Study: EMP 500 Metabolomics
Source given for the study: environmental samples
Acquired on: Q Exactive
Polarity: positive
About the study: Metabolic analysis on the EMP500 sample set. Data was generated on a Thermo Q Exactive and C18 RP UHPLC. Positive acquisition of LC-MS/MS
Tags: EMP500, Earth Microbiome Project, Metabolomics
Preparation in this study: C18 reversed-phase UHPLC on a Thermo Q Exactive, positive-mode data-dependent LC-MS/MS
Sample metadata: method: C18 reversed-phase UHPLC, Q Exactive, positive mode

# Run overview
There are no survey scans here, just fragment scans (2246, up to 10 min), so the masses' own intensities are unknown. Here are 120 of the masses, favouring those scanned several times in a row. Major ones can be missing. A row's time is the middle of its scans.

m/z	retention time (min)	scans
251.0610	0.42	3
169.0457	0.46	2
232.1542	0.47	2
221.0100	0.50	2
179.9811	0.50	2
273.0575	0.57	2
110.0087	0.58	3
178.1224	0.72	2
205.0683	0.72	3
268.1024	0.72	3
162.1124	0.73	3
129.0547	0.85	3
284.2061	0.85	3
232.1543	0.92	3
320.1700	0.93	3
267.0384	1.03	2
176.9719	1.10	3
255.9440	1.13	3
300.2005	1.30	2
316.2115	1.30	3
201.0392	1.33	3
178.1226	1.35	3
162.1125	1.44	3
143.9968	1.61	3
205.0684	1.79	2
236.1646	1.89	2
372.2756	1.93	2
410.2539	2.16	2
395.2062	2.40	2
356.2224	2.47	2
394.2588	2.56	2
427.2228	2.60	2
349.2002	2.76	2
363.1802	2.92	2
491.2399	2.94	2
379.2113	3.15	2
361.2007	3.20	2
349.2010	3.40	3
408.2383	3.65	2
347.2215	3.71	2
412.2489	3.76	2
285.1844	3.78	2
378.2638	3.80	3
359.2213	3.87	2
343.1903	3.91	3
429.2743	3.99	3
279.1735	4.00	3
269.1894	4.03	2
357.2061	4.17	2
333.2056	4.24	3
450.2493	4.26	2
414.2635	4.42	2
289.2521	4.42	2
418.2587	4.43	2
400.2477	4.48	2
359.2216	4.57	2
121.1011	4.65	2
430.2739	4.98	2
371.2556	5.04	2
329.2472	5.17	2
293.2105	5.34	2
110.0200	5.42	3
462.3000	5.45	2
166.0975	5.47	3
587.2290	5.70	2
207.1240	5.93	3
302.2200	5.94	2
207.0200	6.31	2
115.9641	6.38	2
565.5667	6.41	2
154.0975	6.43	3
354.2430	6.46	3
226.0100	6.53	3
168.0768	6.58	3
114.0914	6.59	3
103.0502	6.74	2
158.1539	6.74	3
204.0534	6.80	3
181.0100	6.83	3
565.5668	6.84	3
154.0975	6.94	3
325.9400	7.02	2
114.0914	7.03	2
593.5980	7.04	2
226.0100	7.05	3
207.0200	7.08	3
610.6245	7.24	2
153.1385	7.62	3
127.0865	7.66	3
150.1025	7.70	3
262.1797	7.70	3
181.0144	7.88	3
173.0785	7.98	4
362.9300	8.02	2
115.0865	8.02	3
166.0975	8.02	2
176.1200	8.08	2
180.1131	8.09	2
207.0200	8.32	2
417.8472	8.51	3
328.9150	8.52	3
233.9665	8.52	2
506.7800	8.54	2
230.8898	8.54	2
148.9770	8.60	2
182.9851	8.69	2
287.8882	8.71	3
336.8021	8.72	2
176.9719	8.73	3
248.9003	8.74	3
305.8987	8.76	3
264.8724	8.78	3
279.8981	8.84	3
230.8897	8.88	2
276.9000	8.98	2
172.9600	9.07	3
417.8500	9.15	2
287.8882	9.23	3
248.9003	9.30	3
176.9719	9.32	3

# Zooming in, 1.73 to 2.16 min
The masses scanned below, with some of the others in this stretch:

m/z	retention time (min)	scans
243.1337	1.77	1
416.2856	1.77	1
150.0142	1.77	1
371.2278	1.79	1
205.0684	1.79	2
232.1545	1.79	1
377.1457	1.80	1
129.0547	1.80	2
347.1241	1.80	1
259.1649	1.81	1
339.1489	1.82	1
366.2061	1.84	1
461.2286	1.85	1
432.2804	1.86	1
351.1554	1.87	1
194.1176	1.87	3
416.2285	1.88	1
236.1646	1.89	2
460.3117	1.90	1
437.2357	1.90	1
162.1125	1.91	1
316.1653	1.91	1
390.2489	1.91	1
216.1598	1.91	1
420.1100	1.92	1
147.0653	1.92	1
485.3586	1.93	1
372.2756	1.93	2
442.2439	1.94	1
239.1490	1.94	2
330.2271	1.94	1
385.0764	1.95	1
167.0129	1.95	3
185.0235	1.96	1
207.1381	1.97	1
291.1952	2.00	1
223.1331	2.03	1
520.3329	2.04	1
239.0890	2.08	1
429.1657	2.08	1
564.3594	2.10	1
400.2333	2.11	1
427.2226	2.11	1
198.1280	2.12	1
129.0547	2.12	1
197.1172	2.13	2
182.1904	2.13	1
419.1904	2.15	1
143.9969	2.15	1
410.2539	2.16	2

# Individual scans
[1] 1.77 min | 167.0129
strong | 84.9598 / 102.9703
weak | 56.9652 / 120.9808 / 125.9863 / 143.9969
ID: Likely inorganic or metal-containing ion.

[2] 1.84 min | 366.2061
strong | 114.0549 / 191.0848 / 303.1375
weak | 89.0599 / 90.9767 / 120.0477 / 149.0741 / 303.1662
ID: Formula only (level 4): ion C23H28NO3+; adduct uncertain.
Peak formulas, by exact mass: m/z 114.0549 C5H8NO2+; m/z 191.0848 C15H11+; m/z 303.1375 C21H19O2+

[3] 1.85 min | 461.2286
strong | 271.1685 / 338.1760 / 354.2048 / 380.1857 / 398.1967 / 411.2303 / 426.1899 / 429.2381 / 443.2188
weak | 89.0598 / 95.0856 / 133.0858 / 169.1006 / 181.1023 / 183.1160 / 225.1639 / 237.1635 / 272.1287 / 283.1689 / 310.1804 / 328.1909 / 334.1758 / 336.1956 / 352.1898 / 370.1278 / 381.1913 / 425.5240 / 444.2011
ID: Ion formula probably C24H33N2O7+.
Peak formulas, by exact mass: m/z 95.0856 C7H11+; m/z 169.1006 C13H13+; m/z 183.1160 C14H15+; m/z 225.1639 C17H21+; m/z 237.1635 C18H21+; m/z 271.1685 C18H23O2+; m/z 272.1287 C16H18NO3+; m/z 283.1689 C19H23O2+; m/z 310.1804 C20H24NO2+; m/z 328.1909 C20H26NO3+; m/z 336.1956 C22H26NO2+; m/z 338.1760 C21H24NO3+; m/z 352.1898 C22H26NO3+; m/z 354.2048 C22H28NO3+; m/z 380.1857 C23H26NO4+; m/z 398.1967 C23H28NO5+ (loss of CH5NO2); m/z 426.1899 C24H28NO6+ (loss of H2O + NH3); m/z 443.2188 C24H31N2O6+ (loss of H2O); m/z 444.2011 C24H30NO7+ (loss of NH3)

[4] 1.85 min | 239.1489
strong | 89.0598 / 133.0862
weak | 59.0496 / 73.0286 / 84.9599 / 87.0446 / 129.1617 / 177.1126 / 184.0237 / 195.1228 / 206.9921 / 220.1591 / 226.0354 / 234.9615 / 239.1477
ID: Likely pentaethylene glycol, OCCOCCOCCOCCOCCO (C10H22O6, [M+H]+).
Ranked candidates for C10H22O6 [M+H]+: 0.85 pentaethylene glycol, OCCOCCOCCOCCOCCO; 0.15 something else
Peak formulas, by exact mass: m/z 73.0286 C3H5O2+; m/z 89.0598 C4H9O2+ (piece *CCOCCO); m/z 133.0862 C6H13O3+ (piece *CCOCCOCCO); m/z 177.1126 C8H17O4+ (piece *CCOCCOCCOCCO); m/z 195.1228 C8H19O5+ (loss of C2H4O); m/z 239.1477 precursor

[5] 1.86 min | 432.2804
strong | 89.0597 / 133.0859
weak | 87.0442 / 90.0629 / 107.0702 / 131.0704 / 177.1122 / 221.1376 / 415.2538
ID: Likely Nonaethylene glycol, OCCOCCOCCOCCOCCOCCOCCOCCOCCO (C18H38O10, [M+NH4]+). Likely class: Organooxygen compounds.
Ranked candidates for C18H38O10 [M+NH4]+: 0.88 Nonaethylene glycol, OCCOCCOCCOCCOCCOCCOCCOCCOCCO; 0.12 something else
Peak formulas, by exact mass: m/z 87.0442 C4H7O2+; m/z 89.0597 C4H9O2+ (piece *CCOCCO); m/z 133.0859 C6H13O3+ (piece *CCOCCOCCO); m/z 177.1122 C8H17O4+ (piece *CCOCCOCCOCCO); m/z 415.2538 C18H39O10+ (loss of NH3)

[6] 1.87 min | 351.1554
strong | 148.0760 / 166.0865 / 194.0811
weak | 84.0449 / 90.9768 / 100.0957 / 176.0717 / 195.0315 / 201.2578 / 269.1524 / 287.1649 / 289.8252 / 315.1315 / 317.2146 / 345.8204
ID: Ion C17H23N2O6+, likely [M+H]+ of C17H22N2O6; structure open. This scan alone may not settle the call.
Ranked candidates for C17H22N2O6 [M+H]+: 0.16 CC(C)CC(NC(CC(=O)c1ccccc1NC=O)C(=O)O)C(=O)O (in silico); 0.84 something else
Peak formulas, by exact mass: m/z 84.0449 C4H6NO+; m/z 148.0760 C9H10NO+; m/z 166.0865 C9H12NO2+; m/z 194.0811 C10H12NO3+

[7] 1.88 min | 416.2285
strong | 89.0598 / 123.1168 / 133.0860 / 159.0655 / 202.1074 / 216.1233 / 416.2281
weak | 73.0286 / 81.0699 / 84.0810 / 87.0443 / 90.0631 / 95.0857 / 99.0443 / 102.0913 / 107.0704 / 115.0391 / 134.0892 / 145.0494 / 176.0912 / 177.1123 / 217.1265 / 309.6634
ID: Ion C20H34NO8+, likely [M+H]+ of C20H33NO8; structure open.
Peak formulas, by exact mass: m/z 81.0699 C6H9+; m/z 84.0810 C5H10N+; m/z 87.0443 C4H7O2+; m/z 89.0598 C4H9O2+; m/z 99.0443 C5H7O2+; m/z 102.0913 C5H12NO+; m/z 115.0391 C5H7O3+; m/z 123.1168 C9H15+; m/z 133.0860 C6H13O3+; m/z 145.0494 C6H9O4+; m/z 159.0655 C7H11O4+; m/z 177.1123 C8H17O4+; m/z 202.1074 C9H16NO4+; m/z 216.1233 C10H18NO4+; m/z 416.2281 precursor

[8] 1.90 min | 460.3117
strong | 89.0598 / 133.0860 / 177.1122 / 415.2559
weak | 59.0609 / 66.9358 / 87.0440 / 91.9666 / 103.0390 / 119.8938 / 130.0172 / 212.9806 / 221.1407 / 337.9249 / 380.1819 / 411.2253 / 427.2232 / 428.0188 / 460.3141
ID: Tentatively PEG-10EO, CCOCCOCCOCCOCCOCCOCCOCCOCCOCCO (C20H42O10, [M+NH4]+). Likely class: Organooxygen compounds.
Ranked candidates for C20H42O10 [M+NH4]+: 0.53 PEG-10EO, CCOCCOCCOCCOCCOCCOCCOCCOCCOCCO; 0.47 something else
Peak formulas, by exact mass: m/z 89.0598 C4H9O2+; m/z 133.0860 C6H13O3+; m/z 177.1122 C8H17O4+; m/z 460.3141 precursor

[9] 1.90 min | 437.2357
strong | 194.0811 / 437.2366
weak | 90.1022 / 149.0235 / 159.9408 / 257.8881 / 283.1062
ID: Elutes with scan 5, and the two masses fit one molecule, C18H38O10, as [M+NH4]+ there and [M+Na]+ here. The ion is then C18H38NaO10+.

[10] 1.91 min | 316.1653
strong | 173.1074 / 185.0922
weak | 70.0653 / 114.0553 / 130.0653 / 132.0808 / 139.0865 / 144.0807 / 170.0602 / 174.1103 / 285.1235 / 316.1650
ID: Ion C17H22N3O3+, likely [M+H]+ of C17H21N3O3; structure open.
Ranked candidates for C17H21N3O3 [M+H]+: 0.17 CNC(Cc1c[nH]c2ccccc12)C(=O)N1CCCC1C(=O)O (in silico); 0.83 something else
Peak formulas, by exact mass: m/z 70.0653 C4H8N+; m/z 114.0553 C5H8NO2+; m/z 132.0808 C9H10N+; m/z 139.0865 C7H11N2O+; m/z 144.0807 C10H10N+; m/z 170.0602 C11H8NO+; m/z 173.1074 C11H13N2+; m/z 185.0922 C8H13N2O3+; m/z 285.1235 C16H17N2O3+ (loss of CH5N); m/z 316.1650 precursor

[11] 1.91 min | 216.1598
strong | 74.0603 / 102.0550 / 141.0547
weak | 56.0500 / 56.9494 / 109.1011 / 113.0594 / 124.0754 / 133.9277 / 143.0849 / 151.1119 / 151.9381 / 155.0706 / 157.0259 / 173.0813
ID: Ion formula probably C11H22NO3+. Likely class: Carboxylic acids and derivatives. Possibly formed in the source.
Peak formulas, by exact mass: m/z 56.0500 C3H6N+; m/z 74.0603 C3H8NO+; m/z 102.0550 C4H8NO2+; m/z 113.0594 C6H9O2+

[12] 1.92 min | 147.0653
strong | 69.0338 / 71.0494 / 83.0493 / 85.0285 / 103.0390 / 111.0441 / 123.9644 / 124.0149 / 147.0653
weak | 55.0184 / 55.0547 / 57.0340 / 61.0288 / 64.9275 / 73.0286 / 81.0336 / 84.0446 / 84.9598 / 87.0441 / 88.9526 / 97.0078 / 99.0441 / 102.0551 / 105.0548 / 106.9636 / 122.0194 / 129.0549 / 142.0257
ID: Ion formula C6H11O4+; adduct and structure open. Possibly formed in the source.
Peak formulas, by exact mass: m/z 55.0184 C3H3O+ (loss of C3H8O3); m/z 55.0547 C4H7+ (loss of C2H4O4); m/z 57.0340 C3H5O+ (loss of C3H6O3); m/z 61.0288 C2H5O2+ (loss of C4H6O2); m/z 69.0338 C4H5O+ (loss of C2H6O3); m/z 71.0494 C4H7O+ (loss of C2H4O3); m/z 73.0286 C3H5O2+ (loss of C3H6O2); m/z 81.0336 C5H5O+; m/z 83.0493 C5H7O+ (loss of CH2O2 + H2O); m/z 85.0285 C4H5O2+ (loss of C2H6O2); m/z 87.0441 C4H7O2+ (loss of C2H4O2); m/z 99.0441 C5H7O2+ (loss of CH4O2); m/z 103.0390 C4H7O3+ (loss of C2H4O); m/z 111.0441 C6H7O2+ (loss of 2 H2O); m/z 129.0549 C6H9O3+ (loss of H2O); m/z 147.0653 precursor

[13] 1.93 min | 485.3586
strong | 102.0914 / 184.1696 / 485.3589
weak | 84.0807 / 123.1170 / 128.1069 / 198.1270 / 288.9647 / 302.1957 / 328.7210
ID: Likely CC1(C)CC(OC(=O)CCC(=O)OC2CC(C)(C)N(CCO)C(C)(C)C2)CC(C)(C)N1CCO (C26H48N2O6, [M+H]+).
Ranked candidates for C26H48N2O6 [M+H]+: 0.72 CC1(C)CC(OC(=O)CCC(=O)OC2CC(C)(C)N(CCO)C(C)(C)C2)CC(C)(C)N1CCO; 0.04 CCON1C(C)(C)CC(OC(=O)CCC(=O)OC2CC(C)(C)N(OCC)C(C)(C)C2)CC1(C)C; 0.24 something else
Peak formulas, by exact mass: m/z 102.0914 C5H12NO+; m/z 123.1170 C9H15+; m/z 128.1069 C7H14NO+; m/z 184.1696 C11H22NO+ (piece *C1CC(C)(C)N(CCO)C(C)(C)C1); m/z 302.1957 C15H28NO5+ (piece *OC(=O)CCC(=O)OC1CC(C)(C)N(CCO)C(C)(C)C1); m/z 485.3589 precursor

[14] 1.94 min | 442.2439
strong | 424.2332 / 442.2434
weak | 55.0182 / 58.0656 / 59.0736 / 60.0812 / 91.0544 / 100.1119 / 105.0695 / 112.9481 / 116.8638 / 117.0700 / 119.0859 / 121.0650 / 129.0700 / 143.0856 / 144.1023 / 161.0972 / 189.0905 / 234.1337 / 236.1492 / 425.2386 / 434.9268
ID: Level 4: C22H36NO8+.
Peak formulas, by exact mass: m/z 58.0656 C3H8N+; m/z 60.0812 C3H10N+; m/z 91.0544 C7H7+; m/z 100.1119 C6H14N+; m/z 105.0695 C8H9+; m/z 117.0700 C9H9+; m/z 119.0859 C9H11+; m/z 121.0650 C8H9O+; m/z 129.0700 C10H9+; m/z 143.0856 C11H11+; m/z 144.1023 C7H14NO2+; m/z 189.0905 C12H13O2+; m/z 234.1337 C10H20NO5+; m/z 236.1492 C10H22NO5+; m/z 424.2332 C22H34NO7+ (loss of H2O); m/z 442.2434 precursor

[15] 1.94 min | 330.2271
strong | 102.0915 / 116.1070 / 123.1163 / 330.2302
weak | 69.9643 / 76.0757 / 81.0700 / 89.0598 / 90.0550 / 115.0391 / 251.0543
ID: Ion C17H32NO5+, likely [M+H]+ of C17H31NO5; structure open.
Ranked candidates for C17H31NO5 [M+H]+: 0.09 COCCN1C(C)(C)CC(OC(=O)CCCC(=O)O)CC1(C)C (in silico); 0.06 COCCN1C(C)(C)CC(OC(=O)CCC(=O)OC)CC1(C)C (in silico); 0.85 something else
Peak formulas, by exact mass: m/z 76.0757 C3H10NO+; m/z 81.0700 C6H9+; m/z 90.0550 C3H8NO2+; m/z 102.0915 C5H12NO+; m/z 115.0391 C5H7O3+; m/z 116.1070 C6H14NO+; m/z 123.1163 C9H15+; m/z 330.2302 precursor

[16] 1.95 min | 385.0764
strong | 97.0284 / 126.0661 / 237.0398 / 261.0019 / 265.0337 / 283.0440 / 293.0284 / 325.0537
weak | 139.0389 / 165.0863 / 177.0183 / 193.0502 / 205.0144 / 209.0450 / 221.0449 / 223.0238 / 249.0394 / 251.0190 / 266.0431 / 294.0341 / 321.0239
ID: Ion formula probably C16H17O11+.
Peak formulas, by exact mass: m/z 97.0284 C5H5O2+; m/z 139.0389 C7H7O3+; m/z 177.0183 C9H5O4+; m/z 193.0502 C10H9O4+; m/z 209.0450 C10H9O5+; m/z 221.0449 C11H9O5+; m/z 223.0238 C10H7O6+; m/z 237.0398 C11H9O6+; m/z 249.0394 C12H9O6+; m/z 251.0190 C11H7O7+; m/z 265.0337 C12H9O7+; m/z 283.0440 C12H11O8+; m/z 293.0284 C13H9O8+ (loss of C3H8O3); m/z 321.0239 C14H9O9+

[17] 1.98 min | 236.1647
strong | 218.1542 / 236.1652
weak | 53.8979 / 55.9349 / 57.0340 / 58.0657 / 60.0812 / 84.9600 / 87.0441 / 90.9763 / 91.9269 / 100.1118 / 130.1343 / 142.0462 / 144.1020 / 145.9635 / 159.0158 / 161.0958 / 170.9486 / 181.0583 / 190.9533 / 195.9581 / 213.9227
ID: Ion formula C14H22NO2+; adduct and structure open.
Peak formulas, by exact mass: m/z 57.0340 C3H5O+; m/z 58.0657 C3H8N+; m/z 60.0812 C3H10N+; m/z 87.0441 C4H7O2+; m/z 100.1118 C6H14N+; m/z 144.1020 C7H14NO2+ (loss of C7H8); m/z 161.0958 C11H13O+ (loss of C3H9NO); m/z 218.1542 C14H20NO+ (loss of H2O); m/z 236.1652 precursor

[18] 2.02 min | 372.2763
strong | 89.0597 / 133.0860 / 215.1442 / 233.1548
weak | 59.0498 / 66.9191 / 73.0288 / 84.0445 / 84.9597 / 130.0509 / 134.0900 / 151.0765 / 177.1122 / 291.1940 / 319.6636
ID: Small ions: 133.0860 C6H13O3+, 89.0597 C4H9O2+, 84.0445 C4H6NO+, 73.0288 C3H5O2+, 59.0498 C3H7O+. Commonly read as 133.0860 (polyethylene glycol unit), 89.0597 (polyethylene glycol unit), though other structures fit. Formula: undetermined. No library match.

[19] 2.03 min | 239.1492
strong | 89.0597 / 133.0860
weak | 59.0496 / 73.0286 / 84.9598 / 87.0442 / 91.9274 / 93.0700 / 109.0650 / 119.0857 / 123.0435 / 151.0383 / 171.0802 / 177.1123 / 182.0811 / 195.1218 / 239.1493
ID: Likely pentaethylene glycol, OCCOCCOCCOCCOCCO (C10H22O6, [M+H]+).
Ranked candidates for C10H22O6 [M+H]+: 0.85 pentaethylene glycol, OCCOCCOCCOCCOCCO; 0.15 something else
Peak formulas, by exact mass: m/z 59.0496 C3H7O+; m/z 73.0286 C3H5O2+; m/z 87.0442 C4H7O2+; m/z 89.0597 C4H9O2+ (piece *CCOCCO); m/z 119.0857 C9H11+; m/z 133.0860 C6H13O3+ (piece *CCOCCOCCO); m/z 195.1218 C8H19O5+ (loss of C2H4O); m/z 239.1493 precursor

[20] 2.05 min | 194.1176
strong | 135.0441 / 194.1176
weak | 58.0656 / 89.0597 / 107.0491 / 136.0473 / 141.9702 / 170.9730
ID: Ion C11H16NO2+, likely [M]+ of C11H16NO2; structure open.
Ranked candidates for C11H16NO2 [M]+: 0.57 (4-carboxyphenyl)methyl-trimethylazanium, C[N+](C)(C)Cc1ccc(C(=O)O)cc1; 0.06 (3-carboxyphenyl)methyl-trimethylazanium, C[N+](C)(C)Cc1cccc(C(=O)O)c1; 0.37 something else
Peak formulas, by exact mass: m/z 58.0656 C3H8N+; m/z 107.0491 C7H7O+ (loss of C4H9NO); m/z 135.0441 C8H7O2+ (loss of C3H9N); m/z 194.1176 precursor

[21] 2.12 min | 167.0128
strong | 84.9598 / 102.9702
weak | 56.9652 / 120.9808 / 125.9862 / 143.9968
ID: Likely inorganic or metal-containing ion.

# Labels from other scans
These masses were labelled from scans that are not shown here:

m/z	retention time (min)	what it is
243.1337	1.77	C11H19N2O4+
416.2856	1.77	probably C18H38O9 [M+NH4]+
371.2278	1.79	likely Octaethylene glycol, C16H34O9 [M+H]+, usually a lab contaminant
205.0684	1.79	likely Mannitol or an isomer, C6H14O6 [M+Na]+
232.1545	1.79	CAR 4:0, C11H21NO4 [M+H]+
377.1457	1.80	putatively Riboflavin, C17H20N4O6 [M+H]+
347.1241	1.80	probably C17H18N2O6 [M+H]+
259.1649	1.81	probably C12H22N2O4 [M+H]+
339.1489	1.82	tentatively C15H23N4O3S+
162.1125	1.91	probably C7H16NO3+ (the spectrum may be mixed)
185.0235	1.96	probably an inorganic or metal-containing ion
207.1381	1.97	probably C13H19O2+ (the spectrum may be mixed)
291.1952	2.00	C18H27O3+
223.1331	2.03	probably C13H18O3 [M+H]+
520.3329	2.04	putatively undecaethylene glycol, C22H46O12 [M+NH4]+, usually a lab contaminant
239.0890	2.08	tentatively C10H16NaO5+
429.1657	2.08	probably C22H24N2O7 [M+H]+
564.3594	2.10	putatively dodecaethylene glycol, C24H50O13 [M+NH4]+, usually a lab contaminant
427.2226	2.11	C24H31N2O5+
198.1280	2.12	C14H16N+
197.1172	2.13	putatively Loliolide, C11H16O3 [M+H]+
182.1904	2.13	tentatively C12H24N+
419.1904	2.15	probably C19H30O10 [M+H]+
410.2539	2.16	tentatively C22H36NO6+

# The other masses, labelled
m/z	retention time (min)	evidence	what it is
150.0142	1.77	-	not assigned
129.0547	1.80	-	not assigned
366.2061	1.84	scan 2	C23H28NO3+
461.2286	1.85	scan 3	tentatively C24H33N2O7+
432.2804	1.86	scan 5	likely Nonaethylene glycol, C18H38O10 [M+NH4]+, usually a lab contaminant
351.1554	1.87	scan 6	probably C17H22N2O6 [M+H]+
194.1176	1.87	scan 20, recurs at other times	probably C11H16NO2 [M]+ (perhaps background, or a peak's tail)
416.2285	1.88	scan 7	probably C20H33NO8 [M+H]+
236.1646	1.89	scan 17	C14H22NO2+
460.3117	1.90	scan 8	tentatively PEG-10EO, C20H42O10 [M+NH4]+, usually a lab contaminant
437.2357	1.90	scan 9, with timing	probably [M+Na]+ of the molecule that gives 432.2804 (likely Nonaethylene glycol), usually a lab contaminant
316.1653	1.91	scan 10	probably C17H21N3O3 [M+H]+
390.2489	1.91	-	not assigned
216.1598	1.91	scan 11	tentatively C11H22NO3+
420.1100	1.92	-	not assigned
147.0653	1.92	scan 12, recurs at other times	C6H11O4+ (perhaps background, or a peak's tail)
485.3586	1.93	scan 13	likely CC1(C)CC(OC(=O)CCC(=O)OC2CC(C)(C)N(CCO)C(C)(C)C2)CC(C)(C)N1CCO, C26H48N2O6 [M+H]+, usually a lab contaminant
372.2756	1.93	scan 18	not assigned
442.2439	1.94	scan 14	C22H36NO8+
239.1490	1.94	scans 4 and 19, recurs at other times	likely pentaethylene glycol, C10H22O6 [M+H]+, usually a lab contaminant (perhaps background, or a peak's tail)
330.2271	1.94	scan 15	probably C17H31NO5 [M+H]+
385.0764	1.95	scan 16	tentatively C16H17O11+
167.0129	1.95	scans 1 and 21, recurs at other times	probably an inorganic or metal-containing ion (perhaps background, or a peak's tail)
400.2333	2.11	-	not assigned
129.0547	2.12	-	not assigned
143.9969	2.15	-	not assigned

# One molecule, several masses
- At 1.86 min, 2 masses probably come from one molecule, likely Nonaethylene glycol (C18H38O10), usually a lab contaminant: 432.2804 [M+NH4]+ and 437.2357 [M+Na]+.